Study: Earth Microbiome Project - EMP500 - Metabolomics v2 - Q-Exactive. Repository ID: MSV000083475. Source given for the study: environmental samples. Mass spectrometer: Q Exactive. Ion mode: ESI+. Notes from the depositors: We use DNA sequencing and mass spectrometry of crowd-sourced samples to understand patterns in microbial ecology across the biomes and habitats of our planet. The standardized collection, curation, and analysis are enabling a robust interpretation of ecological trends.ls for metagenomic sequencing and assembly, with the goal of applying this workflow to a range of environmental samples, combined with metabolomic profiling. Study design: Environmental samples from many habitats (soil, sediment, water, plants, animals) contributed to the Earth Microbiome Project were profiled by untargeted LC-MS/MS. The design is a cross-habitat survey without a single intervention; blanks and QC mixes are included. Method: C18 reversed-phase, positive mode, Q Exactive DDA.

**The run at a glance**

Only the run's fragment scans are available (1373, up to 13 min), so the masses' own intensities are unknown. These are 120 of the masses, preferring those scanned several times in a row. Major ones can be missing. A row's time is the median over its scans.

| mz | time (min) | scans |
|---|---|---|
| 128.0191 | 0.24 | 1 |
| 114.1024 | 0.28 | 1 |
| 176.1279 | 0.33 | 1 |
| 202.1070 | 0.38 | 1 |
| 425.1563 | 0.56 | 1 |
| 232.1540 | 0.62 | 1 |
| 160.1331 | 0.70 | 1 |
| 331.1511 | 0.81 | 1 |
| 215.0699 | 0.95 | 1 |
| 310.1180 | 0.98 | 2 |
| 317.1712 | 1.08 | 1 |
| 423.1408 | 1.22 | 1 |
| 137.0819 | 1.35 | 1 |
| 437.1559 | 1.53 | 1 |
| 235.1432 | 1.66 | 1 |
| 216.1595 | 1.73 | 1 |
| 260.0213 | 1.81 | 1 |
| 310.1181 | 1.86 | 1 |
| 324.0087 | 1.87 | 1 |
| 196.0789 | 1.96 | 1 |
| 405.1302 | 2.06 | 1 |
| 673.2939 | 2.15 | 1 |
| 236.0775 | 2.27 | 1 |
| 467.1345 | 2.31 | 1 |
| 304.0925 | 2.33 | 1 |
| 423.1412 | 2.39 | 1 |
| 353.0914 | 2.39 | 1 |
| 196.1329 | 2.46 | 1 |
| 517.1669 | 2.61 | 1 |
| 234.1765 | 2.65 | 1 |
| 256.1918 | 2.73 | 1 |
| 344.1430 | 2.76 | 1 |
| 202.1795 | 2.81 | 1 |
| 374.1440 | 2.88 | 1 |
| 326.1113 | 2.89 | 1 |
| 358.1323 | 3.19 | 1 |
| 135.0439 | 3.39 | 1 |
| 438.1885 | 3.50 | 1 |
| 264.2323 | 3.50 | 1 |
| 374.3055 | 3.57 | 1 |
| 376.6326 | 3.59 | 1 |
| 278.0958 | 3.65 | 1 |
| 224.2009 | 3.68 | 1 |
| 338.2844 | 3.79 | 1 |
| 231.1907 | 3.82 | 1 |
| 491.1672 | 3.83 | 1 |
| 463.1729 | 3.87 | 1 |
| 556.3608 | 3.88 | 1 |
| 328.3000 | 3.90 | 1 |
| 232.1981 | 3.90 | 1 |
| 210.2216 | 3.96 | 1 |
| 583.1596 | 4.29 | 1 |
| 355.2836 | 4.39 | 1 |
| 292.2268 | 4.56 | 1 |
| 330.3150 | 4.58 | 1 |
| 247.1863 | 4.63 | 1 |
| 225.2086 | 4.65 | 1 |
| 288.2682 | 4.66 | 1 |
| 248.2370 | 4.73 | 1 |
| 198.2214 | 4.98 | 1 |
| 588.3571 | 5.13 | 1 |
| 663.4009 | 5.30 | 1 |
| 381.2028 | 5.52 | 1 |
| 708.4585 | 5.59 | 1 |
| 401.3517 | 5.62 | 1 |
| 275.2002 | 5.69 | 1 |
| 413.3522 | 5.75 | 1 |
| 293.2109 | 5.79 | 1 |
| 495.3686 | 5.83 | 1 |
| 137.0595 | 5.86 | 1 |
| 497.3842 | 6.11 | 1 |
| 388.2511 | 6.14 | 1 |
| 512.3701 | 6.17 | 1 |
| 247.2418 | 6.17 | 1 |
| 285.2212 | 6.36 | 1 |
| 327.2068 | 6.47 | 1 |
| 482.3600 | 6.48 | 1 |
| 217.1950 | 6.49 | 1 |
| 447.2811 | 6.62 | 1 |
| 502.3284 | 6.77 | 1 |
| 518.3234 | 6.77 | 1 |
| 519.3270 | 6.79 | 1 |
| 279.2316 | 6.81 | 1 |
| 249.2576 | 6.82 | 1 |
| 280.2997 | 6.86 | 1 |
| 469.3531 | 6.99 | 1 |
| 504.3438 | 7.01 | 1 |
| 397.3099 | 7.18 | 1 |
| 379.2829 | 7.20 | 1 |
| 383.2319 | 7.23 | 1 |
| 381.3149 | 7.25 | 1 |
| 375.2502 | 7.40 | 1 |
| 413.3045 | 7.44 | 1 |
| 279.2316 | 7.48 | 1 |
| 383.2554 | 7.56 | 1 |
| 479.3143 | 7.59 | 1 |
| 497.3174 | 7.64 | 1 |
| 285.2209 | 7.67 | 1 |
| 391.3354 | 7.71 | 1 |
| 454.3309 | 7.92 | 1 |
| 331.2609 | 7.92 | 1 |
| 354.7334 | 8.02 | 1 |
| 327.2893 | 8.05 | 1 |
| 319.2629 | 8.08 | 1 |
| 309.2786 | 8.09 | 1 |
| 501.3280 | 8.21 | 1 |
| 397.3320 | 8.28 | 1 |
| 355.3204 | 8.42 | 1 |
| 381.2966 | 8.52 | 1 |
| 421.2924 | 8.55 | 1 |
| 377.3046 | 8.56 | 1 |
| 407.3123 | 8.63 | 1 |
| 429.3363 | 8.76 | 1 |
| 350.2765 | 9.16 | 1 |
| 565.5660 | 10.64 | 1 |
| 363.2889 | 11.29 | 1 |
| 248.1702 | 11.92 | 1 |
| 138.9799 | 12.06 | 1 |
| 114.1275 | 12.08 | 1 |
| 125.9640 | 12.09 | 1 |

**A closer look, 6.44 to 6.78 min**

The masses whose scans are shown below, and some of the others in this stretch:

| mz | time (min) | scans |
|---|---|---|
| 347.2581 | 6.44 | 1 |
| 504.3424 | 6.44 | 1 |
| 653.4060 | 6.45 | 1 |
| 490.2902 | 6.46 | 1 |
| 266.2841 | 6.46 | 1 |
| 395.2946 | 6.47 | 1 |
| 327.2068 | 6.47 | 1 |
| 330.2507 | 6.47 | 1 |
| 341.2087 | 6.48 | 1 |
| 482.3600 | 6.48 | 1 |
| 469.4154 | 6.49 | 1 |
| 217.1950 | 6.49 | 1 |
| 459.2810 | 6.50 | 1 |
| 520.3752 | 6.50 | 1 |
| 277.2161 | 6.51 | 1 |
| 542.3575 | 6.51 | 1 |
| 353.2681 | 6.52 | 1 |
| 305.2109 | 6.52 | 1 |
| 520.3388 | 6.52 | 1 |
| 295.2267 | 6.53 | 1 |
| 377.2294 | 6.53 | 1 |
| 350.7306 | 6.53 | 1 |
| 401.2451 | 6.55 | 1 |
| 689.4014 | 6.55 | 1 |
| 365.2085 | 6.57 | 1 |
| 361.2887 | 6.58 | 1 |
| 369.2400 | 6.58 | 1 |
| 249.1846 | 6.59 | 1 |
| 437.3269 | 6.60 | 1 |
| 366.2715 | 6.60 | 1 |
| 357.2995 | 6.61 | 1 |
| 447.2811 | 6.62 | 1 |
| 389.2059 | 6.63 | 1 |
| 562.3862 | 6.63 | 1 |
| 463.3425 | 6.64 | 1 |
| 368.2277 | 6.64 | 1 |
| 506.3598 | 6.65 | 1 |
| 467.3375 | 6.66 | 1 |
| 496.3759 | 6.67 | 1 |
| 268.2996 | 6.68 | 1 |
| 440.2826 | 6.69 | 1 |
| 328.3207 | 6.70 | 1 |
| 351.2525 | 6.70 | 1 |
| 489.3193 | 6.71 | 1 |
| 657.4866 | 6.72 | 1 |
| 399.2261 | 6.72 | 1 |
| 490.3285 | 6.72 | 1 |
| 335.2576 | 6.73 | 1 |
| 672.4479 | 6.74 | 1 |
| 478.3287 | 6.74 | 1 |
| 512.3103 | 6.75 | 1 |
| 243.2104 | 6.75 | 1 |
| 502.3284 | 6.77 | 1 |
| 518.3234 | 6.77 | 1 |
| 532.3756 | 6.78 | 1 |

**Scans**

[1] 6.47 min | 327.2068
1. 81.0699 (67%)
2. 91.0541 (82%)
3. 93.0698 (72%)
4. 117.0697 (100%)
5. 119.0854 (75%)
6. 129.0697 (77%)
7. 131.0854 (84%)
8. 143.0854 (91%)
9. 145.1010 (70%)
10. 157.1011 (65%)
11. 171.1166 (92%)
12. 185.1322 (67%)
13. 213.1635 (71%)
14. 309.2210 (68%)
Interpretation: By mass alone: 171.1166 C13H15+, 157.1011 C12H13+, 145.1010 C11H13+, 143.0854 C11H11+, 131.0854 C10H11+, 129.0697 C10H9+, 119.0854 C9H11+, 117.0697 C9H9+, 93.0698 C7H9+, 91.0541 C7H7+, 81.0699 C6H9+. Often a marker: 91.0541 (benzyl or tropylium); isomers are possible. Ranked ion formulas (unconfirmed): C20H27N2O2+ 0.43. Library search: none.

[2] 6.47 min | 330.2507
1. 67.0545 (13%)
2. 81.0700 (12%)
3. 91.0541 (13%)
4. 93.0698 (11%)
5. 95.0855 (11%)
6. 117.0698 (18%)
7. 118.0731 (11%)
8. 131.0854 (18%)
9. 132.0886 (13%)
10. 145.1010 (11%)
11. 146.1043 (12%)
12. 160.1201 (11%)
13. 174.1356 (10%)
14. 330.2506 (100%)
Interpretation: Tentatively the lipid FA 22:5;O (C22H34O3, [M+H-H2O]+). What was isolated is the M+1 isotope of that ion.

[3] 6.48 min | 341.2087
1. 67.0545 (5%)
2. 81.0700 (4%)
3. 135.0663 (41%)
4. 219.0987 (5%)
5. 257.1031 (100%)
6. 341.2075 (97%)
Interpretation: Composition C20H30NaO3+; not identified further. This ion alone may not settle the call.

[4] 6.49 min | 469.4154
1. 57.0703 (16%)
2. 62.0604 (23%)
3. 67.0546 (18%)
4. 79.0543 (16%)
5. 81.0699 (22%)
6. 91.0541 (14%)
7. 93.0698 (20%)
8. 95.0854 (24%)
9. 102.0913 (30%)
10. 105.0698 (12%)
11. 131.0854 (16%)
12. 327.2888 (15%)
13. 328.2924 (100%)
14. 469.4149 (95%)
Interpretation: By mass alone: 131.0854 C10H11+, 105.0698 C8H9+, 102.0913 C5H12NO+, 95.0854 C7H11+, 93.0698 C7H9+, 91.0541 C7H7+, 81.0699 C6H9+, 79.0543 C6H7+, 67.0546 C5H7+, 62.0604 C2H8NO+. No formula scored well. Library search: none.

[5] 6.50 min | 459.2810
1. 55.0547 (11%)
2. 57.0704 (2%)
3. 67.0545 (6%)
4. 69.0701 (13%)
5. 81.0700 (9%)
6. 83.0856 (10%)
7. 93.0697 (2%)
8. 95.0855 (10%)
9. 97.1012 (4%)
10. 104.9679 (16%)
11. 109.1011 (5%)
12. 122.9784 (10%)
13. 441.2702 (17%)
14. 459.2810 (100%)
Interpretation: Precursor loses H2O to 441.2702. By mass alone: 109.1011 C8H13+, 97.1012 C7H13+, 95.0855 C7H11+, 93.0697 C7H9+, 83.0856 C6H11+, 81.0700 C6H9+, 69.0701 C5H9+, 67.0545 C5H7+. No formula scored well. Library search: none.

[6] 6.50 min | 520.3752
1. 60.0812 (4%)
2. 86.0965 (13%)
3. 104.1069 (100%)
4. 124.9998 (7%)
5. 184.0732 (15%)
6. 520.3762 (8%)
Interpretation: C27H55NO6P+; most likely C27H54NO6P as [M+H]+. No structure assigned.
Annotated peaks: 60.0812: C3H10N+ | 86.0965: C5H12N+ | 104.1069: C5H14NO+ | 124.9998: C2H6O4P+ | 184.0732: C5H15NO4P+ | 520.3762: precursor

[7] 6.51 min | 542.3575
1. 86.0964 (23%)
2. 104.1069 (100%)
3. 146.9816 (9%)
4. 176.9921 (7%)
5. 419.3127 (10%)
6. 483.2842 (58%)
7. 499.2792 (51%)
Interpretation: Comes out with scan 6, and together they fit one molecule, C27H54NO6P, as [M+H]+ there and [M+Na]+ here. So this ion is probably C27H54NNaO6P+.
Annotated peaks: 86.0964: C5H12N+ | 104.1069: C5H14NO+ | 146.9816: C2H5NaO4P+ | 176.9921: C3H7NaO5P+ | 483.2842: C24H45NaO6P+ loss of C3H9N

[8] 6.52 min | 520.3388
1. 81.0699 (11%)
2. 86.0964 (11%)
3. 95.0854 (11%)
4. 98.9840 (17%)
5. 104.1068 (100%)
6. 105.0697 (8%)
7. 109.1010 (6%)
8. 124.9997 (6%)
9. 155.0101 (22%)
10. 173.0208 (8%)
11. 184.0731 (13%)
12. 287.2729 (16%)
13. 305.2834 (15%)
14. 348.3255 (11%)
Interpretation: Tentatively the lipid LPE 21:2 (C26H50NO7P, [M+H]+).
Annotated peaks: 81.0699: C6H9+ | 86.0964: C5H12N+ | 95.0854: C7H11+ | 98.9840: H4O4P+ | 104.1068: C5H14NO+ | 105.0697: C8H9+ | 109.1010: C8H13+ | 124.9997: C2H6O4P+ | 155.0101: C3H8O5P+ | 173.0208: C3H10O6P+ | 184.0731: C5H15NO4P+ | 287.2729: C21H35+ | 305.2834: C21H37O+ | 348.3255: C23H42NO+

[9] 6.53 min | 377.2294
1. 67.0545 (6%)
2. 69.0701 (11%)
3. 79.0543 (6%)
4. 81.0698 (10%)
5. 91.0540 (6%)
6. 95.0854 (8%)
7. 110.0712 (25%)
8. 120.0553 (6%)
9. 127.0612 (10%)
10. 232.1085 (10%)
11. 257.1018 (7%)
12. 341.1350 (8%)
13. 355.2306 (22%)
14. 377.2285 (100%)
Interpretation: C20H34NaO5+; most likely C20H34O5 as [M+Na]+. No structure assigned. A better scan would help confirm this.
Annotated peaks: 67.0545: C5H7+ | 69.0701: C5H9+ | 79.0543: C6H7+ | 81.0698: C6H9+ | 91.0540: C7H7+ | 95.0854: C7H11+ | 377.2285: precursor

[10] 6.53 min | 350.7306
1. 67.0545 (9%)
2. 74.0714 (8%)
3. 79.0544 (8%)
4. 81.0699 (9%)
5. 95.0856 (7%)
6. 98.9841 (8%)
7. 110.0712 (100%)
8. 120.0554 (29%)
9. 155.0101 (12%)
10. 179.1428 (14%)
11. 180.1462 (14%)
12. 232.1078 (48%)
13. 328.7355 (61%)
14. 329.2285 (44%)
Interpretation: By mass alone: 120.0554 C6H6N3+, 110.0712 C5H8N3+, 95.0856 C7H11+, 81.0699 C6H9+, 79.0544 C6H7+, 74.0714 C2H8N3+, 67.0545 C5H7+. Often a marker: 110.0712 (histidine immonium); isomers are possible. No formula scored well. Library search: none.

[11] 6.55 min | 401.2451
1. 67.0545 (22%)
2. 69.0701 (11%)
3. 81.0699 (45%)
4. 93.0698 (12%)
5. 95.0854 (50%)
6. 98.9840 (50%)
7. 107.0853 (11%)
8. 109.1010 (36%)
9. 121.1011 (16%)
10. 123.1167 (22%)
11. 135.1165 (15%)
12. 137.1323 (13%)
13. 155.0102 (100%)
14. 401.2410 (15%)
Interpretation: C21H38O5P+; most likely C21H37O5P as [M+H]+. No structure assigned.
Annotated peaks: 67.0545: C5H7+ | 69.0701: C5H9+ | 81.0699: C6H9+ | 93.0698: C7H9+ | 95.0854: C7H11+ | 98.9840: H4O4P+ | 107.0853: C8H11+ | 109.1010: C8H13+ | 123.1167: C9H15+ | 135.1165: C10H15+ | 137.1323: C10H17+ | 155.0102: C3H8O5P+ | 401.2410: precursor
Possible structures for C21H37O5P [M+H]+ (probability): CCC=CCC=CCC=CCCCCCCCCOCC1COP(=O)(O)O1 (in silico), p=0.16 | other, p=0.84

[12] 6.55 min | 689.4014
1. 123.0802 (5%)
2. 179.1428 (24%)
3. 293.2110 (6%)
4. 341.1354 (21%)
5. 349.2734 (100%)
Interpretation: Ranked ion formulas (unconfirmed): C40H58NaO8+ 0.19. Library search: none.

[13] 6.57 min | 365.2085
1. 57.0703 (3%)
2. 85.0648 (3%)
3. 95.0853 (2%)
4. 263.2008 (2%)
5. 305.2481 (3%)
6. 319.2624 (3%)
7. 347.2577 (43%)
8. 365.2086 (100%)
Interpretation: Ion formula probably C22H30NaO3+. This ion alone may not settle the call.

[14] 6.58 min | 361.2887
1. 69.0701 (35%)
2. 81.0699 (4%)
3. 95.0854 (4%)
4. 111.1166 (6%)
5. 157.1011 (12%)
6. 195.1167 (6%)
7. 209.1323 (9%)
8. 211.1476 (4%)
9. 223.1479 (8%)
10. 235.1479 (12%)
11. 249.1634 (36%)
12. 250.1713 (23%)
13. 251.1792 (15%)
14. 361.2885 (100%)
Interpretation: Ion formula probably C27H37+.
Annotated peaks: 69.0701: C5H9+ | 81.0699: C6H9+ | 95.0854: C7H11+ | 111.1166: C8H15+ | 157.1011: C12H13+ | 195.1167: C15H15+ | 209.1323: C16H17+ | 211.1476: C16H19+ | 223.1479: C17H19+ | 235.1479: C18H19+ | 249.1634: C19H21+ | 250.1713: C19H22+• | 251.1792: C19H23+ | 361.2885: precursor

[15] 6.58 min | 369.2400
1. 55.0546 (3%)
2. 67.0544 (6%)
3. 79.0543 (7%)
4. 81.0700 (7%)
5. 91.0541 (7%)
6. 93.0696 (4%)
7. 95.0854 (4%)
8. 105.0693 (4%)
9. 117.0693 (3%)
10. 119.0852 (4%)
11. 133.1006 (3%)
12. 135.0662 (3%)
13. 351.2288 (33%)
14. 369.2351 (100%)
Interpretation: Precursor loses H2O to 351.2288. Ranked ion formulas (unconfirmed): C20H29N6O+ 0.68; C17H38O6P+ 0.14; C22H34NaO3+ 0.13. Top candidate: [M+H]+ of C20H28N6O. If C20H29N6O+: fragments: 351.2288 C20H27N6+, 135.0662 C6H7N4+, 133.1006 C10H13+, 119.0852 C9H11+, 117.0693 C9H9+, 105.0693 C8H9+, 95.0854 C7H11+, 93.0696 C7H9+, 91.0541 C7H7+, 81.0700 C6H9+, 79.0543 C6H7+, 67.0544 C5H7+, 55.0546 C4H7+. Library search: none.

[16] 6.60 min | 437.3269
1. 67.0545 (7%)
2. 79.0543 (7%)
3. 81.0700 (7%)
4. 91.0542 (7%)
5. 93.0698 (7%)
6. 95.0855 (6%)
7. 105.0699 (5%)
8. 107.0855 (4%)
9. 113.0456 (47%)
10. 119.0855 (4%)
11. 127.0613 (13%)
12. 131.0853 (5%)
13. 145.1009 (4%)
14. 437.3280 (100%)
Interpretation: Ion formula probably C26H45O5+. This ion alone may not settle the call.

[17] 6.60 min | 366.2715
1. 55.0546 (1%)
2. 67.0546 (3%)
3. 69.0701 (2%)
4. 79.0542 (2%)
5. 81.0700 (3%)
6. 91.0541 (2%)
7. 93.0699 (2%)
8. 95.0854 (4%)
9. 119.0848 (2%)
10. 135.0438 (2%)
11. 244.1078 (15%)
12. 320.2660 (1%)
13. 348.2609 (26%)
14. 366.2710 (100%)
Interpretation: Composition C22H37O4+; not identified further. What was isolated is the M+1 isotope of that ion.

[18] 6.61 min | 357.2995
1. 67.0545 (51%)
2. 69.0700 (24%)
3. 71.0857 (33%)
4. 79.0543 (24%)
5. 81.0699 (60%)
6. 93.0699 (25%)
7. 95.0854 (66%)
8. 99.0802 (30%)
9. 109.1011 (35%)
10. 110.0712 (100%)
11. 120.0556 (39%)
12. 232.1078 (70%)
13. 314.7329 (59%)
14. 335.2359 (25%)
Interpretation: Composition C21H41O4+; not identified further.
Annotated peaks: 67.0545: C5H7+ | 69.0700: C5H9+ | 71.0857: C5H11+ | 79.0543: C6H7+ | 81.0699: C6H9+ | 93.0699: C7H9+ | 95.0854: C7H11+ | 99.0802: C6H11O+ | 109.1011: C8H13+

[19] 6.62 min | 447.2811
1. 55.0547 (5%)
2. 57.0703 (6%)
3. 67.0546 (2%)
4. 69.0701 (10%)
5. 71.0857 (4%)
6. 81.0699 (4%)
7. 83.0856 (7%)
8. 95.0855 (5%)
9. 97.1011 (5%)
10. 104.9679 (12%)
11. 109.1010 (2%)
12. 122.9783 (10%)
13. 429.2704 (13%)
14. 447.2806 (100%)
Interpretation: Precursor loses H2O to 429.2704. By mass alone: 109.1010 C8H13+, 97.1011 C7H13+, 95.0855 C7H11+, 83.0856 C6H11+, 81.0699 C6H9+, 71.0857 C5H11+, 69.0701 C5H9+, 67.0546 C5H7+. No formula scored well. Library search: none.

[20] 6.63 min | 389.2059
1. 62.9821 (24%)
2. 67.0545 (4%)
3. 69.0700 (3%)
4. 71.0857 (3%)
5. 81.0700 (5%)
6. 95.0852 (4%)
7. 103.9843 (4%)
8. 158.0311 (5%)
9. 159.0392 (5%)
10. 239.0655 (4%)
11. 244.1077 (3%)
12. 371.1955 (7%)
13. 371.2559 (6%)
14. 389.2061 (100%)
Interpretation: Precursor loses H2O to 371.1955. By mass alone: 95.0852 C7H11+, 81.0700 C6H9+, 71.0857 C5H11+, 69.0700 C5H9+, 67.0545 C5H7+. No formula scored well. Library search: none.

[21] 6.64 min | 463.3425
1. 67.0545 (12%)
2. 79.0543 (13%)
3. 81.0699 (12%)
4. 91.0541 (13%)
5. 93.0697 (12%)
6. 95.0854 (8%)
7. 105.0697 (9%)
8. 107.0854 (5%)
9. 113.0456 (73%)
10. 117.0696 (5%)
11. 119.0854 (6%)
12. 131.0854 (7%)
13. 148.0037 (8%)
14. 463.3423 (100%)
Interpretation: By mass alone: 131.0854 C10H11+, 119.0854 C9H11+, 117.0696 C9H9+, 107.0854 C8H11+, 105.0697 C8H9+, 95.0854 C7H11+, 93.0697 C7H9+, 91.0541 C7H7+, 81.0699 C6H9+, 79.0543 C6H7+, 67.0545 C5H7+. Often a marker: 91.0541 (benzyl or tropylium); isomers are possible. Ranked ion formulas (unconfirmed): C29H43N4O+ 0.45. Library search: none.

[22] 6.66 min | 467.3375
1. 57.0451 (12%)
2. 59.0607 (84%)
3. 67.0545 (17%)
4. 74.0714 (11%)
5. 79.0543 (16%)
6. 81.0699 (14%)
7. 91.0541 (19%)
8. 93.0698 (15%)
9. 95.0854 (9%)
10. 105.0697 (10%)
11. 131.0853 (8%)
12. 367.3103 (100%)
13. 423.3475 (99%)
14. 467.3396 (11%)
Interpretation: Precursor loses CO2 to 423.3475. Ranked ion formulas (unconfirmed): C28H43N4O2+ 0.51. Top candidate: [M+H]+ of C28H42N4O2. If C28H43N4O2+: fragment formulas: 423.3475 C27H43N4+, 367.3103 C25H39N2+, 131.0853 C10H11+, 105.0697 C8H9+, 95.0854 C7H11+, 93.0698 C7H9+, 91.0541 C7H7+, 81.0699 C6H9+, 79.0543 C6H7+, 67.0545 C5H7+, 59.0607 C2H7N2+, 57.0451 C2H5N2+. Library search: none.

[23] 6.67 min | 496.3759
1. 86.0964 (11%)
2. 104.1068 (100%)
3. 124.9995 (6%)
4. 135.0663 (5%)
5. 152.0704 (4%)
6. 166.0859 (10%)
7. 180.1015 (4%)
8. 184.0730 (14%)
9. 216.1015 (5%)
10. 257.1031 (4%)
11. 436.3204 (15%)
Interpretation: Likely the lipid LPC O-17:0 (C25H54NO6P, [M+H]+).
Annotated peaks: 86.0964: C5H12N+ | 104.1068: C5H14NO+ | 124.9995: C2H6O4P+ | 152.0704: C8H10NO2+ | 166.0859: C9H12NO2+ | 180.1015: C10H14NO2+ | 184.0730: C5H15NO4P+

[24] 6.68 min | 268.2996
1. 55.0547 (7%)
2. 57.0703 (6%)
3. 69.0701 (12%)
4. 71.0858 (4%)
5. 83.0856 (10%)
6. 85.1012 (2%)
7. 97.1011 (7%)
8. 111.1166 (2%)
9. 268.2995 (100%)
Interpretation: Composition C18H38N+; not identified further.
Annotated peaks: 55.0547: C4H7+ | 57.0703: C4H9+ | 69.0701: C5H9+ | 71.0858: C5H11+ | 83.0856: C6H11+ | 85.1012: C6H13+ | 97.1011: C7H13+ | 111.1166: C8H15+ | 268.2995: precursor

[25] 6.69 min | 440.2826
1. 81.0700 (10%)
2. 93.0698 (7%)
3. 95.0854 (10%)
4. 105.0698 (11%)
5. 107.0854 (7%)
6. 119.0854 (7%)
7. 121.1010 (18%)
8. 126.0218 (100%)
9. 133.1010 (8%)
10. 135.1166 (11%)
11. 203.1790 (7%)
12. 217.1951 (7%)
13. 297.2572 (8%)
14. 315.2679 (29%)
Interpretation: Tentatively the lipid FA 22:4 amide of taurine (C24H41NO4S, [M+H]+).
Annotated peaks: 81.0700: C6H9+ | 93.0698: C7H9+ | 95.0854: C7H11+ | 105.0698: C8H9+ | 107.0854: C8H11+ | 119.0854: C9H11+ | 126.0218: C2H8NO3S+ | 133.1010: C10H13+ | 135.1166: C10H15+ | 203.1790: C15H23+ | 217.1951: C16H25+ | 297.2572: C22H33+ | 315.2679: C22H35O+

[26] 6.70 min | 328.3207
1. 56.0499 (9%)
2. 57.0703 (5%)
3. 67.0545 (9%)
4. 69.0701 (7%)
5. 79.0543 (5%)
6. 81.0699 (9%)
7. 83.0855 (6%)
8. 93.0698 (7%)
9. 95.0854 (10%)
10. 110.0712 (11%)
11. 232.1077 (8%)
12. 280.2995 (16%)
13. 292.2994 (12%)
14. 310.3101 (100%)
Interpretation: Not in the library, but it fragments like SPB 17:1;O2 offset by +42.0470 = +C3H6. (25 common, 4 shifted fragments) So [M+H]+ of C20H41NO2. Most simply C3H6 more (longer chain), position undetermined. The link is tentative.
Annotated peaks: 56.0499: C3H6N+ | 57.0703: C4H9+ | 67.0545: C5H7+ | 69.0701: C5H9+ | 79.0543: C6H7+ | 81.0699: C6H9+ | 83.0855: C6H11+ | 93.0698: C7H9+ | 95.0854: C7H11+ | 280.2995: C19H38N+ loss of CH4O2 | 292.2994: C20H38N+ loss of 2 H2O | 310.3101: C20H40NO+ loss of H2O

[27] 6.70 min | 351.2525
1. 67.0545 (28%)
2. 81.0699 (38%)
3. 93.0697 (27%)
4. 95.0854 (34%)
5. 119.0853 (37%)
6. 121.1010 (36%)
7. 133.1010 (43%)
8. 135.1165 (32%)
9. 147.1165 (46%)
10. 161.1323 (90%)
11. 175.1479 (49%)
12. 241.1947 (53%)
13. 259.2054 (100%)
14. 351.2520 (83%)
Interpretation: Likely the lipid MG 18:4 (C21H34O4, [M+H]+).
Annotated peaks: 67.0545: C5H7+ | 81.0699: C6H9+ | 93.0697: C7H9+ | 95.0854: C7H11+ | 119.0853: C9H11+ | 133.1010: C10H13+ | 135.1165: C10H15+ | 147.1165: C11H15+ | 161.1323: C12H17+ | 175.1479: C13H19+ | 241.1947: C18H25+ | 259.2054: C18H27O+ loss of C3H8O3 | 351.2520: precursor

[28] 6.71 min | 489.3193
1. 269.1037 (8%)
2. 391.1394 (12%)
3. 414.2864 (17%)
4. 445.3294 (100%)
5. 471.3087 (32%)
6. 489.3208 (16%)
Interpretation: Precursor loses H2O to 471.3087, CO2 to 445.3294, C2H5NO2 to 414.2864. Ranked ion formulas (unconfirmed): C28H42N4NaO2+ 0.17. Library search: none.

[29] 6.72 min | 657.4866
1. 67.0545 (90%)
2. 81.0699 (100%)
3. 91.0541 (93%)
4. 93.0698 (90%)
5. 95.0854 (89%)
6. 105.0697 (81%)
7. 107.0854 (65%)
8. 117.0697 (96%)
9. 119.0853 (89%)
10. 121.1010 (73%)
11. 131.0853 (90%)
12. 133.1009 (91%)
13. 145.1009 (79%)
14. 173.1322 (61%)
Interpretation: Ion formula probably C44H65O4+.
Annotated peaks: 67.0545: C5H7+ | 81.0699: C6H9+ | 91.0541: C7H7+ | 93.0698: C7H9+ | 95.0854: C7H11+ | 105.0697: C8H9+ | 107.0854: C8H11+ | 117.0697: C9H9+ | 119.0853: C9H11+ | 131.0853: C10H11+ | 133.1009: C10H13+ | 145.1009: C11H13+ | 173.1322: C13H17+

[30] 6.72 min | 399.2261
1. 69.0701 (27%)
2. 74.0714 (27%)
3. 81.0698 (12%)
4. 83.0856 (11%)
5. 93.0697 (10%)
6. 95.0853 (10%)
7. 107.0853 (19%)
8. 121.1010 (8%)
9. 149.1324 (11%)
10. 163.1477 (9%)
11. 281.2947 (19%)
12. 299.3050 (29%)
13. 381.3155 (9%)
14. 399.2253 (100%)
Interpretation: By mass alone: 163.1477 C12H19+, 149.1324 C11H17+, 107.0853 C8H11+, 95.0853 C7H11+, 93.0697 C7H9+, 83.0856 C6H11+, 81.0698 C6H9+, 74.0714 C2H8N3+, 69.0701 C5H9+. No formula scored well. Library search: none.

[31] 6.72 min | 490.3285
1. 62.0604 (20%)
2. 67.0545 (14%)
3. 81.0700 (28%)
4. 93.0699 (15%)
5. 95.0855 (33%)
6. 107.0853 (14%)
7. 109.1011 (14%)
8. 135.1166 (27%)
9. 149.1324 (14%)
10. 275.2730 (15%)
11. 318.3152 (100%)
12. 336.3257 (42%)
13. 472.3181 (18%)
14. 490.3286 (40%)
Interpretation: C25H49NO6P+; most likely C25H48NO6P as [M+H]+. No structure assigned.
Annotated peaks: 62.0604: C2H8NO+ | 67.0545: C5H7+ | 81.0700: C6H9+ | 93.0699: C7H9+ | 95.0855: C7H11+ | 107.0853: C8H11+ | 109.1011: C8H13+ | 135.1166: C10H15+ | 149.1324: C11H17+ | 275.2730: C20H35+ | 318.3152: C22H40N+ | 336.3257: C22H42NO+ | 472.3181: C25H47NO5P+ loss of H2O | 490.3286: precursor
Possible structures for C25H48NO6P [M+H]+ (probability): CCCCCC=CCC=CCC=CCCCCCCCNCCOP(=O)(O)OCC(O)CO (in silico), p=0.06 | other, p=0.94

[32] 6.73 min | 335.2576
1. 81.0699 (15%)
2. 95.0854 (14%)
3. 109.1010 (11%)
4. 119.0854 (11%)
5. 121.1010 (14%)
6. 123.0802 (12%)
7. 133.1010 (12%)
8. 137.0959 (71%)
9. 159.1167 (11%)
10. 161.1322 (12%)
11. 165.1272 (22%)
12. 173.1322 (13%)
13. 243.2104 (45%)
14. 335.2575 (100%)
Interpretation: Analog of FA 18:3 ethyl ester; mass difference +27.9949, +CO. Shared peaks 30, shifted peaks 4. Likely C21H34O3, observed as [M+H]+. The formula is firmer than the structure.
Annotated peaks: 81.0699: C6H9+ | 95.0854: C7H11+ | 109.1010: C8H13+ | 119.0854: C9H11+ | 123.0802: C8H11O+ | 133.1010: C10H13+ | 137.0959: C9H13O+ | 159.1167: C12H15+ | 161.1322: C12H17+ | 165.1272: C11H17O+ | 173.1322: C13H17+ | 243.2104: C18H27+ loss of C3H8O3 | 335.2575: precursor

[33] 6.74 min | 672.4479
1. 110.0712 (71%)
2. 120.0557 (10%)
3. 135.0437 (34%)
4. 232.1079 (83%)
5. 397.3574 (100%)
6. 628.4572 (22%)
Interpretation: Precursor loses CO2 to 628.4572. By mass alone: 120.0557 C6H6N3+, 110.0712 C5H8N3+. Often a marker: 110.0712 (histidine immonium); isomers are possible. Ranked ion formulas (unconfirmed): C40H58N5O4+ 0.14. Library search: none.

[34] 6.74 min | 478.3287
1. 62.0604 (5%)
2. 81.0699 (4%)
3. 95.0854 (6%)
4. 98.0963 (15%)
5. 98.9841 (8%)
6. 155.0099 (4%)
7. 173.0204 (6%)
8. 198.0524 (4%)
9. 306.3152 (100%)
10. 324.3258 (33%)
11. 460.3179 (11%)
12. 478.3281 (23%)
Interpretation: Likely the lipid LPE O-19:2 (C24H48NO6P, [M+H]+).
Annotated peaks: 62.0604: C2H8NO+ | 81.0699: C6H9+ | 95.0854: C7H11+ | 98.0963: C6H12N+ | 98.9841: H4O4P+ | 155.0099: C3H8O5P+ | 173.0204: C3H10O6P+ | 198.0524: C5H13NO5P+ | 306.3152: C21H40N+ | 324.3258: C21H42NO+ | 460.3179: C24H47NO5P+ loss of H2O | 478.3281: precursor

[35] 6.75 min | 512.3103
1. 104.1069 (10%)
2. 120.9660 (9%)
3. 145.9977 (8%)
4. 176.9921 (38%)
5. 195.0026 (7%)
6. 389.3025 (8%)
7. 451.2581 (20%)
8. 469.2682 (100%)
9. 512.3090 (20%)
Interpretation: Comes out with scan 31, and the two masses fit one molecule, C25H48NO6P, as [M+H]+ there and [M+Na]+ here. [M+Na]+ of C25H48NO6P; a weak lead is CCCCCCCCC=CCCCCCCCCC#COCC(O)COP(=O)(O)OCCN or something close to it.
Annotated peaks: 104.1069: C5H14NO+ | 145.9977: C2H6NNaO3P+ | 176.9921: C3H7NaO5P+ | 195.0026: C3H9NaO6P+ | 389.3025: C23H42NaO3+ | 451.2581: C23H41NaO5P+ loss of C2H7NO | 469.2682: C23H43NaO6P+ loss of C2H5N | 512.3090: precursor

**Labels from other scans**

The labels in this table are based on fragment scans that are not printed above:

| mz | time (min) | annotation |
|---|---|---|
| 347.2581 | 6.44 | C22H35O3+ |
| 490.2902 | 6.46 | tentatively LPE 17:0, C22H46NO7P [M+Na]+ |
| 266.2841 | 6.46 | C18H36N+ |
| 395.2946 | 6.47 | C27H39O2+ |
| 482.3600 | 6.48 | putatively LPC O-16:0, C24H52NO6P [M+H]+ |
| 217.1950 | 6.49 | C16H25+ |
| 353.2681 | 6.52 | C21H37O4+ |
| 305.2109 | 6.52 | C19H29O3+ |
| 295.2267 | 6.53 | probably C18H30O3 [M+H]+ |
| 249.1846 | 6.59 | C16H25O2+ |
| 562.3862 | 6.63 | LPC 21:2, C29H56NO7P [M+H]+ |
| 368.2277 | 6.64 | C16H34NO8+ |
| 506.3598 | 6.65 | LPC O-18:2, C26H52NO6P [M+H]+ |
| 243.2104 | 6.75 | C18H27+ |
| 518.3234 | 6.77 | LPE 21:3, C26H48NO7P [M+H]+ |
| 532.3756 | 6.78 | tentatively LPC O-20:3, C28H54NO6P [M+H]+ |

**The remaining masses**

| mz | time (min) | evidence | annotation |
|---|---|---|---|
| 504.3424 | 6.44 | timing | probably [M+Na]+ of the molecule that gives 482.3600 (putatively LPC O-16:0) |
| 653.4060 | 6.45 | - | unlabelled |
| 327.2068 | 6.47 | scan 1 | unlabelled |
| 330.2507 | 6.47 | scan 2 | perhaps an isotope peak of C22H33O2+ |
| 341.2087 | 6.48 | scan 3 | probably C20H30NaO3+ |
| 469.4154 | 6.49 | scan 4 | unlabelled |
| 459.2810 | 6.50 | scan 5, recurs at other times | unlabelled (perhaps background, or a peak's tail) |
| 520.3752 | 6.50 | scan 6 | probably C27H54NO6P [M+H]+ |
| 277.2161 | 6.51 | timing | probably [M+H-H2O]+ of the molecule that gives 295.2267 (C18H30O3) |
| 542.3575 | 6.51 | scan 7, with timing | probably [M+Na]+ of the molecule that gives 520.3752 (C27H54NO6P) |
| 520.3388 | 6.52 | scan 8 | tentatively LPE 21:2, C26H50NO7P [M+H]+ |
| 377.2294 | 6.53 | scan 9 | probably C20H34O5 [M+Na]+ |
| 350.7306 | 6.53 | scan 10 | unlabelled |
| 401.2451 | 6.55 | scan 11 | probably C21H37O5P [M+H]+ |
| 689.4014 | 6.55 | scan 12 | unlabelled |
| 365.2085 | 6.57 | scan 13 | tentatively C22H30NaO3+ |
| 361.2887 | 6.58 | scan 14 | tentatively C27H37+ |
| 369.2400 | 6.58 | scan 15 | unlabelled |
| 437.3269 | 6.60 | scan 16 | tentatively C26H45O5+ |
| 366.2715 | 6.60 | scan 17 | perhaps an isotope peak of C22H37O4+ |
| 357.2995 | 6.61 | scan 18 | C21H41O4+ |
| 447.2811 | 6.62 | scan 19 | unlabelled |
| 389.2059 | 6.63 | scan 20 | unlabelled |
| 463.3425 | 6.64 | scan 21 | unlabelled |
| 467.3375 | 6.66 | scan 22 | unlabelled |
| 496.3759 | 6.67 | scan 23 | likely LPC O-17:0, C25H54NO6P [M+H]+ |
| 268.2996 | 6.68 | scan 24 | C18H38N+ |
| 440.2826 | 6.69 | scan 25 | tentatively FA 22:4 amide of taurine, C24H41NO4S [M+H]+ |
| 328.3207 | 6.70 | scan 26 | probably C20H41NO2 [M+H]+ |
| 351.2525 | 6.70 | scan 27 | likely MG 18:4, C21H34O4 [M+H]+ |
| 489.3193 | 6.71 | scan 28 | unlabelled |
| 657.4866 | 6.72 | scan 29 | tentatively C44H65O4+ |
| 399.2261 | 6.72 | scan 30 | unlabelled |
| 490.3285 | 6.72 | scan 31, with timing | probably [M+H]+ of the molecule that gives 512.3103 (tentatively CCCCCCCCC=CCCCCCCCCC#COCC(O)COP(=O)(O)OCCN or an isomer) |
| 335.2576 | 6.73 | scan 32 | probably C21H34O3 [M+H]+ |
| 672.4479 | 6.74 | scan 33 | unlabelled |
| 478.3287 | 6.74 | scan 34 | likely LPE O-19:2, C24H48NO6P [M+H]+ |
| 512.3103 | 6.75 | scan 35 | tentatively CCCCCCCCC=CCCCCCCCCC#COCC(O)COP(=O)(O)OCCN or an isomer, C25H48NO6P [M+Na]+ |
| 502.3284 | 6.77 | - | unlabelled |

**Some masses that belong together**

- At 6.48 min, 2 masses probably come from one molecule, putatively LPC O-16:0 (C24H52NO6P): 482.3600 [M+H]+ and 504.3424 [M+Na]+.
- At 6.50 min, 2 masses probably come from one molecule, C27H54NO6P: 520.3752 [M+H]+ and 542.3575 [M+Na]+.
- At 6.53 min, 2 masses probably come from one molecule, C18H30O3: 295.2267 [M+H]+ and 277.2161 [M+H-H2O]+.
- At 6.75 min, 2 masses probably come from one molecule, tentatively CCCCCCCCC=CCCCCCCCCC#COCC(O)COP(=O)(O)OCCN or an isomer (C25H48NO6P): 512.3103 [M+Na]+ and 490.3285 [M+H]+.